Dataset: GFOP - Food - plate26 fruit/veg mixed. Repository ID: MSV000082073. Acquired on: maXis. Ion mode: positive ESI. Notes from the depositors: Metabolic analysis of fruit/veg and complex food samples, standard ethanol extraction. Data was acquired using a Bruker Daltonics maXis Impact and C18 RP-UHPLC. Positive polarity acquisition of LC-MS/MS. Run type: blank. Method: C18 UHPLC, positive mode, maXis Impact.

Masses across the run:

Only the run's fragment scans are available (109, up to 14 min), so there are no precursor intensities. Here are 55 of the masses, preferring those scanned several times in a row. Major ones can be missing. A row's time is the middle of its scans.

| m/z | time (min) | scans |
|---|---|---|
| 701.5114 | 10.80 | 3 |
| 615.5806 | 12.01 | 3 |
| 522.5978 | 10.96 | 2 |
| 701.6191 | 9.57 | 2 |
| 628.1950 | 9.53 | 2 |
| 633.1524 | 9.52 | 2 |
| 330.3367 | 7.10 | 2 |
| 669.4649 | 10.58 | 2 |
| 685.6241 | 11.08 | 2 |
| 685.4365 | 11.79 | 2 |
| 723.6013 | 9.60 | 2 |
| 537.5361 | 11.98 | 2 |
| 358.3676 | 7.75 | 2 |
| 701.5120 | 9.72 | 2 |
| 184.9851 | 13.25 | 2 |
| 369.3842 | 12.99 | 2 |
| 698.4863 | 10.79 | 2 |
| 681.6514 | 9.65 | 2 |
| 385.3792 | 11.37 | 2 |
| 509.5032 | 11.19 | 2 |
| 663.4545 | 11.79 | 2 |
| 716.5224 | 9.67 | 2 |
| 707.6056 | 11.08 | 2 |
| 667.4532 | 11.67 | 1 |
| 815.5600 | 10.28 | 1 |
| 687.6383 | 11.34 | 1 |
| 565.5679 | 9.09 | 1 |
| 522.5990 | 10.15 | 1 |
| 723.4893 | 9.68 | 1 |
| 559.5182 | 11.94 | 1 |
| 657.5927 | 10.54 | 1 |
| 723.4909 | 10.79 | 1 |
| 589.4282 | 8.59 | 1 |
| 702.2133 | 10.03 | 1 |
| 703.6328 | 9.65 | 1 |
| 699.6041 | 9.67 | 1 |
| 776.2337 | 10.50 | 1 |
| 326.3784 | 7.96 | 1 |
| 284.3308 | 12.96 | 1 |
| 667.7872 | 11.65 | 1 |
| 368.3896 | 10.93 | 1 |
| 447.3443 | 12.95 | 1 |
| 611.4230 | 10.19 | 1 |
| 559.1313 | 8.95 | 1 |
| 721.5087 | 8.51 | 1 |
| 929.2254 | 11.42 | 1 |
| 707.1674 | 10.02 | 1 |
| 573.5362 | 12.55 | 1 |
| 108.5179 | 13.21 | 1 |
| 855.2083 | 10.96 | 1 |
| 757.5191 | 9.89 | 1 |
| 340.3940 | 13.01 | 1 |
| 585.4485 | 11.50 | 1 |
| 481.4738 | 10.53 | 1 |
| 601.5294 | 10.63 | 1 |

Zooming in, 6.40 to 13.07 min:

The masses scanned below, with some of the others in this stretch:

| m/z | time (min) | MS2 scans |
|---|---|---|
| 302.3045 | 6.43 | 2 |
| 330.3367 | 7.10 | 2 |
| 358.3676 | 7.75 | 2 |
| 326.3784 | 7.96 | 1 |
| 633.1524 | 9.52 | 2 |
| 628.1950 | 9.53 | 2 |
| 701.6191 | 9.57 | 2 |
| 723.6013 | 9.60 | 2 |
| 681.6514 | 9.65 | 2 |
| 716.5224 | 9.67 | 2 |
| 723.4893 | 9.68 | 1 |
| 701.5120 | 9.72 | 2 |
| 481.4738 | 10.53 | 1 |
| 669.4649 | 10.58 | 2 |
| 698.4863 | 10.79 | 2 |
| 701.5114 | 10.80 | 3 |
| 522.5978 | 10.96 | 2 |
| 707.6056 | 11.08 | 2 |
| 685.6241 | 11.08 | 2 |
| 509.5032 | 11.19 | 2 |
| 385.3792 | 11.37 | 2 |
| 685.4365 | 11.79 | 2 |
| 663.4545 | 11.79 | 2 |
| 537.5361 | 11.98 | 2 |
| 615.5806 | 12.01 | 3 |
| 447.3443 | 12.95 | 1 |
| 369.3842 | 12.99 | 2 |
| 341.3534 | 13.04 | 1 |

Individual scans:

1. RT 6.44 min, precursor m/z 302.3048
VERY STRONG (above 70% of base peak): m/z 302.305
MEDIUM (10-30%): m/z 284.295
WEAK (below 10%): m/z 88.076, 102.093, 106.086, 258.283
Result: The ion is C18H40NO2+. Confidence 1.00.

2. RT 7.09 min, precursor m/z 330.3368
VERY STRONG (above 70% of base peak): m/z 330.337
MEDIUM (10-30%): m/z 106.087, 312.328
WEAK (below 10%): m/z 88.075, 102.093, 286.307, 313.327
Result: The ion is C20H44NO2+. Confidence 1.00. Likely class: Fatty Acyls.

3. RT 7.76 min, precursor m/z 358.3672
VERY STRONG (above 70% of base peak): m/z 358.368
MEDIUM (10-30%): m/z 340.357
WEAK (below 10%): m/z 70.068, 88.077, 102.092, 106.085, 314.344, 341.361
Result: The ion is C22H48NO2+. Confidence 1.00.

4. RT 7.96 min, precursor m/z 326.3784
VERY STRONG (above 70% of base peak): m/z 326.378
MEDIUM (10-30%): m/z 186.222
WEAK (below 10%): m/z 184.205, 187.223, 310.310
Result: The ion is C22H48N+. Confidence 1.00.

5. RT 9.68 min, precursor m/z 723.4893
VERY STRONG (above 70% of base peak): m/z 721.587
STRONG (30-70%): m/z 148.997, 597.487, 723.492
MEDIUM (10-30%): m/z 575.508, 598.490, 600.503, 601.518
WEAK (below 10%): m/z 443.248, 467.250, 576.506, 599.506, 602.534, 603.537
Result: Best ion formula, uncertain: C39H73NaO8P+. Confidence 0.53.

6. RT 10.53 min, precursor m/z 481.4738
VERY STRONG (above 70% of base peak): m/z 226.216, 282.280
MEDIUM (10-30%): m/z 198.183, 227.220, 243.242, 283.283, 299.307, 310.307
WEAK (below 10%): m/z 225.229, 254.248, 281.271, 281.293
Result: Assigned ions: 310.307 C20H40NO+, 299.307 C18H39N2O+, 282.280 C18H36NO+, 243.242 C14H31N2O+, 226.216 C14H28NO+, 198.183 C12H24NO+. Ion C30H61N2O2+, likely [M+H]+ of C30H60N2O2; structure open. Confidence 0.97.
Candidates for C30H60N2O2 [M+H]+, with the chance of each: 0.18 CCCCCCCCCCCCCCCC(=O)NCCNC(=O)CCCCCCCCCCC (in silico) | 0.82 not listed

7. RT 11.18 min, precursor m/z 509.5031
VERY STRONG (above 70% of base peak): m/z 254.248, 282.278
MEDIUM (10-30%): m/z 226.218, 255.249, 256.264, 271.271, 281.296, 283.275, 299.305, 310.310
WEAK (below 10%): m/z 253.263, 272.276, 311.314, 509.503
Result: Ion C32H65N2O2+, likely [M+H]+ of C32H64N2O2; structure open. Confidence 0.94.
Candidates for C32H64N2O2 [M+H]+, with the chance of each: 0.50 N-[2-(tetradecanoylamino)ethyl]hexadecanamide, CCCCCCCCCCCCCCCC(=O)NCCNC(=O)CCCCCCCCCCCCC | 0.50 not listed

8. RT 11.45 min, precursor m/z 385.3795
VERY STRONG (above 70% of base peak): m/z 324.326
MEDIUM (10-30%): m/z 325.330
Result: Ion C23H49N2O2+, likely [M+H]+ of C23H48N2O2; structure open. Confidence 0.93.
Candidates for C23H48N2O2 [M+H]+, with the chance of each: 0.21 N,N-dimethyl-3-(octadecanoylamino)propan-1-amine oxide, CCCCCCCCCCCCCCCCCC(=O)NCCC[N+](C)(C)[O-] | 0.79 not listed

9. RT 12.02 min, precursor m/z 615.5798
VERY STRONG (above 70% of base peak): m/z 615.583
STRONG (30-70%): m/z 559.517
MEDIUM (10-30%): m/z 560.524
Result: Tentatively CCCCCCCCCCCCCCCCCC(=O)NCCNC(=O)CCCCCCCCCCCCCCCCC or a related isomer (C38H76N2O2, [M+Na]+). This ion alone may not settle the call. Confidence 0.70.

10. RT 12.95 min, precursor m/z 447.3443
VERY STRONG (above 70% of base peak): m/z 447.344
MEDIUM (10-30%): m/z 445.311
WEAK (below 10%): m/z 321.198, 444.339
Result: Best ion formula, uncertain: C26H48NaO4+.

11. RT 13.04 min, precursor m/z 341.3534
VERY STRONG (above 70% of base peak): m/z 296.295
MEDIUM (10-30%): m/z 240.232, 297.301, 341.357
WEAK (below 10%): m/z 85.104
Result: Best ion formula, uncertain: C21H45N2O+. Confidence 0.85. Likely class: Fatty Acyls.

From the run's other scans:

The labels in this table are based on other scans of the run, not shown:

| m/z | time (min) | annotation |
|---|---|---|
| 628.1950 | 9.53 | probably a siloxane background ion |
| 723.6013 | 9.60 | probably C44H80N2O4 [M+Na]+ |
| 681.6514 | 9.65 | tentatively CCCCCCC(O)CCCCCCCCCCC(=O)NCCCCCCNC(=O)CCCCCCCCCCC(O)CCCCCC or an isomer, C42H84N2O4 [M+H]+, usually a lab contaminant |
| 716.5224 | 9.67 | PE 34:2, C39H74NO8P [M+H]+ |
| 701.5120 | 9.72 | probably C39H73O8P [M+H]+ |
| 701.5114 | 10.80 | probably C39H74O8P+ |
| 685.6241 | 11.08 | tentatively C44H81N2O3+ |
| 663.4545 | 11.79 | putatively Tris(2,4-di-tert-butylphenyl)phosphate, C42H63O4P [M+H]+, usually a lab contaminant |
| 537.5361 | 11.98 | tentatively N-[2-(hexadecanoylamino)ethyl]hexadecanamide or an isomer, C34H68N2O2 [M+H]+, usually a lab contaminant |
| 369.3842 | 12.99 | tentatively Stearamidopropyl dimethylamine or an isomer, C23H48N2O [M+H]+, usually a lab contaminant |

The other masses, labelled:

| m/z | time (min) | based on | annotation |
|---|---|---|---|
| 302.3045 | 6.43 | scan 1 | C18H40NO2+ |
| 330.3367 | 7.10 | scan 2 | C20H44NO2+ |
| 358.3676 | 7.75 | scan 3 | C22H48NO2+ |
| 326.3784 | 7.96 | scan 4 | C22H48N+ |
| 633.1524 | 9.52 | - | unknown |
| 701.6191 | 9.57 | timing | probably [M+H]+ of the molecule that gives 723.6013 (C44H80N2O4) |
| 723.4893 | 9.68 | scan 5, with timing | probably [M+Na]+ of the molecule that gives 701.5120 (C39H73O8P) |
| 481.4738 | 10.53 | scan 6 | probably C30H60N2O2 [M+H]+ |
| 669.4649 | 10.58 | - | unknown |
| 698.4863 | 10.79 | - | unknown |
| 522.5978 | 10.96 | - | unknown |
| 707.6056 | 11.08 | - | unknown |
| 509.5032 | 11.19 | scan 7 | probably C32H64N2O2 [M+H]+ |
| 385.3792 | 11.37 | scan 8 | probably C23H48N2O2 [M+H]+ |
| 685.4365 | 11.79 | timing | probably [M+Na]+ of the molecule that gives 663.4545 (putatively Tris(2,4-di-tert-butylphenyl)phosphate), usually a lab contaminant |
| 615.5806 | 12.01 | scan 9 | tentatively CCCCCCCCCCCCCCCCCC(=O)NCCNC(=O)CCCCCCCCCCCCCCCCC or an isomer, C38H76N2O2 [M+Na]+, usually a lab contaminant |
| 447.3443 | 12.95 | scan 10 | tentatively C26H48NaO4+ |
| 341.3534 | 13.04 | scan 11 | tentatively C21H45N2O+ |

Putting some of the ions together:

- At 9.60 min, 2 masses probably come from one molecule, C44H80N2O4: 723.6013 [M+Na]+ and 701.6191 [M+H]+.
- At 9.72 min, 2 masses probably come from one molecule, C39H73O8P: 701.5120 [M+H]+ and 723.4893 [M+Na]+.
- At 11.79 min, 2 masses probably come from one molecule, putatively Tris(2,4-di-tert-butylphenyl)phosphate (C42H63O4P), usually a lab contaminant: 663.4545 [M+H]+ and 685.4365 [M+Na]+.